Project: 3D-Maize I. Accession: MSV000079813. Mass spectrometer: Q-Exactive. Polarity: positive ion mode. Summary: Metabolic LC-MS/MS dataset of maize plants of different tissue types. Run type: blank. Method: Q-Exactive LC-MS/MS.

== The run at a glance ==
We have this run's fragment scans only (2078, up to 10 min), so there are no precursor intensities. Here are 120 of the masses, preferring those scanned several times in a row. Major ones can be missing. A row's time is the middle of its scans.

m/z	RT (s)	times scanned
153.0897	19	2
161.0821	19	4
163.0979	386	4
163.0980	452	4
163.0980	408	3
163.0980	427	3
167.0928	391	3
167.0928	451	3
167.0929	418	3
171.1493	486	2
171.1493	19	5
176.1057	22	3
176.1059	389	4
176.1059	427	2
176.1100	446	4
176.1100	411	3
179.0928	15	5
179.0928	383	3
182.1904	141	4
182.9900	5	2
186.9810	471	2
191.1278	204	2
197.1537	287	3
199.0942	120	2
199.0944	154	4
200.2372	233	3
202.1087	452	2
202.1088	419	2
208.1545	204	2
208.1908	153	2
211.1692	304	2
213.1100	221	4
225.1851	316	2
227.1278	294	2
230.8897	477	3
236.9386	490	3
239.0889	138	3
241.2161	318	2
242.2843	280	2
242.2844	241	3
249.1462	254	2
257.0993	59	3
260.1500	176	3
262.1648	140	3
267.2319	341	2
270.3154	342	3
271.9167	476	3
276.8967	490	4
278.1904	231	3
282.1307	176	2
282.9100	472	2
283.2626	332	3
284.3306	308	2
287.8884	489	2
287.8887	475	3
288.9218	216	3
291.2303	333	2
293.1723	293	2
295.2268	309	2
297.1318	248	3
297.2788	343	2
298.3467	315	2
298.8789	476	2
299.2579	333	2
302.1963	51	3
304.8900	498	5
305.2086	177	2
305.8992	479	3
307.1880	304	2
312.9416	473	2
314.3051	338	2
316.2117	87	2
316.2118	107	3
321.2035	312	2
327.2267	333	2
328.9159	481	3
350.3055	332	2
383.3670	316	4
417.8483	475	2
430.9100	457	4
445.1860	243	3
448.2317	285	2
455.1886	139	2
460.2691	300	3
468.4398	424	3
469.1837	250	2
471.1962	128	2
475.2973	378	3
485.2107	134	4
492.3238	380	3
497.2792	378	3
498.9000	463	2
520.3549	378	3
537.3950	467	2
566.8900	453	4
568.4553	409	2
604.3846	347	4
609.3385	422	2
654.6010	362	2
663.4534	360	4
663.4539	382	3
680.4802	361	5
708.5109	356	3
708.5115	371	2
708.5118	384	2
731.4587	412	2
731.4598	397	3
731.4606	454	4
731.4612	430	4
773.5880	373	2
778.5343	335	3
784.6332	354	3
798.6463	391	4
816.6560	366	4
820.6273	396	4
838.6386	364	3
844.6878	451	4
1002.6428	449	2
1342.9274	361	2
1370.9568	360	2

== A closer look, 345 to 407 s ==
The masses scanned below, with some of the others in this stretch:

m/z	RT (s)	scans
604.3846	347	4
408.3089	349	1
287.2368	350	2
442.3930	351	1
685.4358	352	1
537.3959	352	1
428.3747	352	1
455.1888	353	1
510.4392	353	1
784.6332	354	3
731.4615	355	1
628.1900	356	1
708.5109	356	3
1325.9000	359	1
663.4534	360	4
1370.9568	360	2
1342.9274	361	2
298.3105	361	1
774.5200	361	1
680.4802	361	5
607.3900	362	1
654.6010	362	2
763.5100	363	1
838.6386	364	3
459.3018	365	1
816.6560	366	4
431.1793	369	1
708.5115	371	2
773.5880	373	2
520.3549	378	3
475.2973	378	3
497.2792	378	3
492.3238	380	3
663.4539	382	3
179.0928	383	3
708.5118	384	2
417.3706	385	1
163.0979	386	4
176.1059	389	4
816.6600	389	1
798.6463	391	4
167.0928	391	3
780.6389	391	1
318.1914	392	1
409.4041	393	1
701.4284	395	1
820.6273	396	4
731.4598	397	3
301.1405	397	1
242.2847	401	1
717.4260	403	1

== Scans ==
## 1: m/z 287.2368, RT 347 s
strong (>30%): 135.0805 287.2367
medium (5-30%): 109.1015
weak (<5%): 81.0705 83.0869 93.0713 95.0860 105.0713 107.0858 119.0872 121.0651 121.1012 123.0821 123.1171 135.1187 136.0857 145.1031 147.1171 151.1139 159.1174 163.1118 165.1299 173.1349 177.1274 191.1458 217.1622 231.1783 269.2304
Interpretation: Composition C20H31O+; not identified further.
Fragment ions: 287.2367 = precursor; 177.1274 = C12H17O+; 163.1118 = C11H15O+; 159.1174 = C12H15+; 147.1171 = C11H15+; 135.0805 = C9H11O+; 123.1171 = C9H15+; 121.1012 = C9H13+; 121.0651 = C8H9O+; 109.1015 = C8H13+; 107.0858 = C8H11+; 95.0860 = C7H11+; 93.0713 = C7H9+; 81.0705 = C6H9+

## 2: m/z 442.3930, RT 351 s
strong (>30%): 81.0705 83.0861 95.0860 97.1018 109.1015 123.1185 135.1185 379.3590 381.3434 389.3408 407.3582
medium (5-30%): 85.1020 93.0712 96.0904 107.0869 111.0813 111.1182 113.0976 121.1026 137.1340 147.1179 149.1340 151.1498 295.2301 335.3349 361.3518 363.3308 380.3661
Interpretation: Likely formula C26H48O4 ([M+NH4]+, ion C26H52NO4+).
Fragment ions: 389.3408 = C26H45O2+ loss of 2 H2O + NH3; 379.3590 = C25H47O2+ loss of CH5NO2; 149.1340 = C11H17+; 147.1179 = C11H15+; 137.1340 = C10H17+; 121.1026 = C9H13+; 111.1182 = C8H15+; 111.0813 = C7H11O+; 109.1015 = C8H13+; 107.0869 = C8H11+; 97.1018 = C7H13+; 95.0860 = C7H11+; 93.0712 = C7H9+; 85.1020 = C6H13+; 83.0861 = C6H11+; 81.0705 = C6H9+

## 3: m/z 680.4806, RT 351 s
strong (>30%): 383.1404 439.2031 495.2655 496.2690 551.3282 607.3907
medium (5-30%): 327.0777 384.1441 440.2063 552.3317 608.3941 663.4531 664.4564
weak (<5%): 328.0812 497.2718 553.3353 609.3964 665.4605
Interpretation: Likely Tris(2,4-di-tert-butylphenyl)phosphate, CC(C)(C)c1ccc(OP(=O)(Oc2ccc(C(C)(C)C)cc2C(C)(C)C)Oc2ccc(C(C)(C)C)cc2C(C)(C)C)c(C(C)(C)C)c1 (C42H63O4P, [M+NH4]+). Class: Organic phosphoric acids and derivatives.
Fragment ions: 663.4531 = C42H64O4P+ loss of NH3; 607.3907 = C38H56O4P+ loss of C4H11N; 551.3282 = C34H48O4P+; 495.2655 = C30H40O4P+; 439.2031 = C26H32O4P+; 383.1404 = C22H24O4P+; 327.0777 = C18H16O4P+
Candidates for C42H63O4P [M+NH4]+, with the chance of each: Tris(2,4-di-tert-butylphenyl)phosphate, CC(C)(C)c1ccc(OP(=O)(Oc2ccc(C(C)(C)C)cc2C(C)(C)C)Oc2ccc(C(C)(C)C)cc2C(C)(C)C)c(C(C)(C)C)c1 0.86; not listed 0.14

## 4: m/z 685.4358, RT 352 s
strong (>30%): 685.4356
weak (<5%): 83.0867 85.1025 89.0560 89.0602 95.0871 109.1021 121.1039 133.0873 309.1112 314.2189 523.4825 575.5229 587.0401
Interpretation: Composition C42H63NaO4P+; not identified further. Another ion of the same compound would help confirm this.

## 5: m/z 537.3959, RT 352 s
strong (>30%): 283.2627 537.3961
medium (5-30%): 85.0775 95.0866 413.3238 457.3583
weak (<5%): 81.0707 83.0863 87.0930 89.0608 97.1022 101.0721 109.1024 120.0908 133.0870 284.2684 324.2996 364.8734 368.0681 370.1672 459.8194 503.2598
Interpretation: Best ion formula, uncertain: C35H53O4+. This scan alone may not settle the call.
Fragment ions: 537.3961 = precursor; 283.2627 = C18H35O2+; 109.1024 = C8H13+; 97.1022 = C7H13+; 95.0866 = C7H11+; 83.0863 = C6H11+; 81.0707 = C6H9+

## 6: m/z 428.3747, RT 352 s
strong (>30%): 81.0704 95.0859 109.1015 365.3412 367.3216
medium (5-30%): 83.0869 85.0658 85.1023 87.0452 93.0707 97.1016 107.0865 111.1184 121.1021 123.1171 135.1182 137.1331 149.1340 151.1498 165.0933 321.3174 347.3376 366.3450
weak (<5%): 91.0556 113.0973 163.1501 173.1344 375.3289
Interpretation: Tentative formulas, best first: C25H50NO4+ 0.56. Assuming C25H50NO4+: assigned product ions: 375.3289 C25H43O2+, 367.3216 C23H43O3+, 365.3412 C24H45O2+, 321.3174 C22H41O+, 149.1340 C11H17+, 137.1331 C10H17+, 135.1182 C10H15+, 123.1171 C9H15+, 121.1021 C9H13+, 113.0973 C7H13O+, 109.1015 C8H13+, 107.0865 C8H11+, 97.1016 C7H13+, 95.0859 C7H11+, 93.0707 C7H9+, 91.0556 C7H7+, 87.0452 C4H7O2+, 85.1023 C6H13+, 85.0658 C5H9O+, 81.0704 C6H9+. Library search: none.

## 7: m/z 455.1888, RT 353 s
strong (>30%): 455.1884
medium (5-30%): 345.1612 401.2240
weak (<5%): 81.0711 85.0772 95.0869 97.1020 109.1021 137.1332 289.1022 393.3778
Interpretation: Composition C20H32NaO10+; not identified further. Another ion of the same compound would help confirm this.

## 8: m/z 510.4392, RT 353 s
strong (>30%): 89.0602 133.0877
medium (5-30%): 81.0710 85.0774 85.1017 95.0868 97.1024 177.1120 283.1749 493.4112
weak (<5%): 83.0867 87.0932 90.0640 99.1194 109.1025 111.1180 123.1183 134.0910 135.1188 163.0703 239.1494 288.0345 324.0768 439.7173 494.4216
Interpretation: Likely formula C27H56O7 ([M+NH4]+, ion C27H60NO7+). Class: Organooxygen compounds.
Fragment ions: 493.4112 = C27H57O7+ loss of NH3; 283.1749 = C12H27O7+; 109.1025 = C8H13+; 97.1024 = C7H13+; 95.0868 = C7H11+; 85.1017 = C6H13+; 83.0867 = C6H11+; 81.0710 = C6H9+
Candidates for C27H56O7 [M+NH4]+, with the chance of each: CCCCCCCCCCCCCCCOCCOCCOCCOCCOCCOCCO 0.50; not listed 0.50

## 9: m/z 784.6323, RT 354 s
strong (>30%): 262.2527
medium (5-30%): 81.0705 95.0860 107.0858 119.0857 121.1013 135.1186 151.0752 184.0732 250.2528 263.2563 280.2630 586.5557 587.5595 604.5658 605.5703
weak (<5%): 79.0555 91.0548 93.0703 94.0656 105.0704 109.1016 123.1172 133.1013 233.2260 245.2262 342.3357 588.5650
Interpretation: By mass alone: 121.1013 C9H13+, 119.0857 C9H11+, 107.0858 C8H11+, 95.0860 C7H11+, 81.0705 C6H9+. No confident formula. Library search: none.

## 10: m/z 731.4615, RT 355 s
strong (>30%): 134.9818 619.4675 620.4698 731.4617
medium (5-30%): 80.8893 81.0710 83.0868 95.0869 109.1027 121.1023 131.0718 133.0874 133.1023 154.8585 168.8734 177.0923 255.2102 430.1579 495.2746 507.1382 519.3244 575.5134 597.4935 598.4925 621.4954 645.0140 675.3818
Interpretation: Likely formula C40H69O8P ([M+Na]+, ion C40H69NaO8P+). Class: Glycerophospholipids.
Fragment ions: 731.4617 = precursor; 597.4935 = C39H65O4+; 177.0923 = C11H13O2+; 134.9818 = CH5NaO4P+; 133.1023 = C10H13+; 121.1023 = C9H13+; 95.0869 = C7H11+; 83.0868 = C6H11+; 81.0710 = C6H9+

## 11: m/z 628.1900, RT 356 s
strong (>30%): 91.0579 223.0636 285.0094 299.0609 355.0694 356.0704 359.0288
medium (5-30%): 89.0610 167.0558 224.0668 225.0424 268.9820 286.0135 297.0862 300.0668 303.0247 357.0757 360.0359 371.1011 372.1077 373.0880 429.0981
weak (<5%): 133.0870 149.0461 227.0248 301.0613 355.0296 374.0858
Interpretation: Likely siloxane background ion.

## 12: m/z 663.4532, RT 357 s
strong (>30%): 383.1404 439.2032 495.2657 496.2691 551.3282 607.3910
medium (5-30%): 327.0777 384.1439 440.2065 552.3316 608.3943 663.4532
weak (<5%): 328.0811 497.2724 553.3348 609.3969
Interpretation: Elutes with scan 3, and together they fit one molecule, C42H63O4P, as [M+NH4]+ there and [M+H]+ here. [M+H]+ of Tris(2,4-di-tert-butylphenyl)phosphate (C42H63O4P); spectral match. CC(C)(C)c1ccc(OP(=O)(Oc2ccc(C(C)(C)C)cc2C(C)(C)C)Oc2ccc(C(C)(C)C)cc2C(C)(C)C)c(C(C)(C)C)c1. Belongs to Organic acids and derivatives / Organic phosphoric acids and derivatives.
Fragment ions: 663.4532 = precursor; 607.3910 = C38H56O4P+ loss of C4H8; 551.3282 = C34H48O4P+; 495.2657 = C30H40O4P+; 439.2032 = C26H32O4P+; 383.1404 = C22H24O4P+; 327.0777 = C18H16O4P+

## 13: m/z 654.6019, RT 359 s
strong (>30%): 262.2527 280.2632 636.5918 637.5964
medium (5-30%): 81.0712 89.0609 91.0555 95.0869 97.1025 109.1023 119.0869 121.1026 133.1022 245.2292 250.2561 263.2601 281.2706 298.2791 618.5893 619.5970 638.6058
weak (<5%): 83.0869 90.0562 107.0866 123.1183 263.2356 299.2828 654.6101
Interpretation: Composition C40H80NO5+; not identified further. Class: Sphingolipids.
Fragment ions: 654.6101 = precursor; 636.5918 = C40H78NO4+ loss of H2O; 280.2632 = C18H34NO+; 262.2527 = C18H32N+; 133.1022 = C10H13+; 121.1026 = C9H13+; 119.0869 = C9H11+; 109.1023 = C8H13+; 107.0866 = C8H11+; 97.1025 = C7H13+; 95.0869 = C7H11+; 91.0555 = C7H7+; 90.0562 = C3H8NO2+; 81.0712 = C6H9+

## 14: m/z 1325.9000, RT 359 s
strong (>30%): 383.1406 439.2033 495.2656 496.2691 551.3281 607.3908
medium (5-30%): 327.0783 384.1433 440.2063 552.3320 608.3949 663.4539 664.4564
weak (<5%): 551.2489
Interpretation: Appears at about the same time as scan 3, and together they fit one molecule, C42H63O4P, as [M+NH4]+ there and [2M+H]+ here. That would make the ion C84H127O8P2+.

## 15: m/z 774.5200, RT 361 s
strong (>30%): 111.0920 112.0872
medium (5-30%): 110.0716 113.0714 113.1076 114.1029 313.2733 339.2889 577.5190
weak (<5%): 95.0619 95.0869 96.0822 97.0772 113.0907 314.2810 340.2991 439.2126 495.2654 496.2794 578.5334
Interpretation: By mass alone: 113.1076 C6H13N2+, 113.0714 C5H9N2O+, 111.0920 C6H11N2+. No confident formula. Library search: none.

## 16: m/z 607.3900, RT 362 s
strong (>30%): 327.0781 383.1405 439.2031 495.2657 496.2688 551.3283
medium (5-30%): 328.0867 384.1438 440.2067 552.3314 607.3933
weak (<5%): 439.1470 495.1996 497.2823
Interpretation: Likely formula C38H55O4P ([M+H]+, ion C38H56O4P+). Class: Organic phosphoric acids and derivatives.
Fragment ions: 607.3933 = precursor; 551.3283 = C34H48O4P+ loss of C4H8; 497.2823 = C30H42O4P+; 495.2657 = C30H40O4P+; 439.2031 = C26H32O4P+; 383.1405 = C22H24O4P+; 327.0781 = C18H16O4P+
Candidates for C38H55O4P [M+H]+, with the chance of each: CC(C)(C)c1ccc(OP(=O)(Oc2ccc(C(C)(C)C)cc2C(C)(C)C)Oc2ccc(C(C)(C)C)cc2C(C)(C)C)cc1 (in silico) 0.20; not listed 0.80

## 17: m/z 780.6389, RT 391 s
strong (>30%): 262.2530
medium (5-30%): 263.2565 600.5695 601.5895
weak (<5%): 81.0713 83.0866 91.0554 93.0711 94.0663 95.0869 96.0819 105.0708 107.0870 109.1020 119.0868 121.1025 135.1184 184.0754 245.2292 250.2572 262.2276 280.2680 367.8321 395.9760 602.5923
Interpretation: [M+H]+ of C46H85NO8. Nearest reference: HexCer 18:2;O2/22:1; the fit is partial.
Fragment ions: 262.2530 = C18H32N+; 184.0754 = C12H10NO+; 121.1025 = C9H13+; 119.0868 = C9H11+; 109.1020 = C8H13+; 105.0708 = C8H9+; 96.0819 = C6H10N+; 95.0869 = C7H11+; 94.0663 = C6H8N+; 93.0711 = C7H9+; 91.0554 = C7H7+

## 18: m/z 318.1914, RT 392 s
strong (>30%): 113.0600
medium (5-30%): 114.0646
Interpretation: Likely formula C15H24O6 ([M+NH4]+, ion C15H28NO6+).
Fragment ions: 113.0600 = C6H9O2+
Candidates for C15H24O6 [M+NH4]+, with the chance of each: 2-[2-(2-prop-2-enoyloxypropoxy)propoxy]propyl prop-2-enoate, C=CC(=O)OCC(C)OCC(C)OCC(C)OC(=O)C=C 0.15; C=C(C)C(=O)OCCOCCCOCCOC(=O)C(=C)C 0.11; 3-[3-(3-prop-2-enoyloxypropoxy)propoxy]propyl prop-2-enoate, C=CC(=O)OCCCOCCCOCCCOC(=O)C=C 0.05; C=CC(=O)OC(C)COCC(C)OCC(C)OC(=O)C=C 0.04; not listed 0.65

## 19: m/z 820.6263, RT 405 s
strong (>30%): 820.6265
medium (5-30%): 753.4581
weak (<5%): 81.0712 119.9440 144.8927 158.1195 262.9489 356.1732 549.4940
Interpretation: Best ion formula, uncertain: C48H87NO7P+. This scan alone may not settle the call.

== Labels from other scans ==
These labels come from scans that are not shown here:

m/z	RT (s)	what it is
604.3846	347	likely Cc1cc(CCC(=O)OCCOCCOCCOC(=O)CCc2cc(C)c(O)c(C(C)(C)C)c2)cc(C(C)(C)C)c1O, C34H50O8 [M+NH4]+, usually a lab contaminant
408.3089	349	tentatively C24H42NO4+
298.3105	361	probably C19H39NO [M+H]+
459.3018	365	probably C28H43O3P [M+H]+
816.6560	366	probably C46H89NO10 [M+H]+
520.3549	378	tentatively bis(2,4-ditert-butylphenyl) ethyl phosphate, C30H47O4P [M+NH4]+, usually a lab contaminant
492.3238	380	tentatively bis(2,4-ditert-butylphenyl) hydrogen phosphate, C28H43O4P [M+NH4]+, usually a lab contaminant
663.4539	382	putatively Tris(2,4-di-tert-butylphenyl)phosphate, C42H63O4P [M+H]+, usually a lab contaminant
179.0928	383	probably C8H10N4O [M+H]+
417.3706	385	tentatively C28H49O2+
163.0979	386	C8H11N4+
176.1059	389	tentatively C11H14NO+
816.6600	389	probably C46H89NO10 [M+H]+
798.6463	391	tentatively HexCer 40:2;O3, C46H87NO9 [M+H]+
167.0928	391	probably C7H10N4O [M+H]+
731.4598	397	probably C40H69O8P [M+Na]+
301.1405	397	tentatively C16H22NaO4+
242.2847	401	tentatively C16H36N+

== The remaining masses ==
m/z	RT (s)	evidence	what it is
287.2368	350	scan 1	C20H31O+
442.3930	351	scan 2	probably C26H48O4 [M+NH4]+
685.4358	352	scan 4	probably C42H63NaO4P+
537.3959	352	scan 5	tentatively C35H53O4+
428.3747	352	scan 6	unknown
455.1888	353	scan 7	probably C20H32NaO10+
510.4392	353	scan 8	probably C27H56O7 [M+NH4]+
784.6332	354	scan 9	unknown
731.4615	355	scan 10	probably C40H69O8P [M+Na]+
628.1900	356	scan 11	probably a siloxane background ion
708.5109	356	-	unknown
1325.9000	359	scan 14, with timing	probably [2M+H]+ of the molecule that gives 663.4534 (putatively Tris(2,4-di-tert-butylphenyl)phosphate), usually a lab contaminant
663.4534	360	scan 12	putatively Tris(2,4-di-tert-butylphenyl)phosphate, C42H63O4P [M+H]+, usually a lab contaminant
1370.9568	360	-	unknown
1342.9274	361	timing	probably [2M+NH4]+ of the molecule that gives 663.4534 (putatively Tris(2,4-di-tert-butylphenyl)phosphate), usually a lab contaminant
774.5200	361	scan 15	unknown
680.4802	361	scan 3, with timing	probably [M+NH4]+ of the molecule that gives 663.4534 (putatively Tris(2,4-di-tert-butylphenyl)phosphate), usually a lab contaminant
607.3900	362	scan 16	probably C38H55O4P [M+H]+
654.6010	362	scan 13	C40H80NO5+
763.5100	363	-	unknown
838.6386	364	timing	probably [M+Na]+ of the molecule that gives 816.6560 (C46H89NO10)
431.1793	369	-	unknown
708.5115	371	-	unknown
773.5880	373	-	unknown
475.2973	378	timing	probably [M+H]+ of the molecule that gives 492.3238 (C28H43O4P), usually a lab contaminant
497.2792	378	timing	probably [M+Na]+ of the molecule that gives 492.3238 (C28H43O4P), usually a lab contaminant
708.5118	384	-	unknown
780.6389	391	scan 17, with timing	tentatively HexCer 18:2;O2/22:1 or an isomer, C46H85NO8 [M+H]+, though it may just be [M+H-H2O]+ of the molecule that gives 798.6463 (tentatively HexCer 40:2;O3)
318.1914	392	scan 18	probably C15H24O6 [M+NH4]+
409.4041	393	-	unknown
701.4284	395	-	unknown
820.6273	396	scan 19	tentatively C48H87NO7P+
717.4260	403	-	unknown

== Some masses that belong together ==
- At 360 s, 4 masses probably come from one molecule, putatively Tris(2,4-di-tert-butylphenyl)phosphate (C42H63O4P), usually a lab contaminant: 663.4534 [M+H]+, 680.4802 [M+NH4]+, 1325.9000 [2M+H]+ and 1342.9274 [2M+NH4]+.
- At 366 s, 2 masses probably come from one molecule, C46H89NO10: 816.6560 [M+H]+ and 838.6386 [M+Na]+.
- At 380 s, 3 masses probably come from one molecule, tentatively bis(2,4-ditert-butylphenyl) hydrogen phosphate (C28H43O4P), usually a lab contaminant: 492.3238 [M+NH4]+, 475.2973 [M+H]+ and 497.2792 [M+Na]+.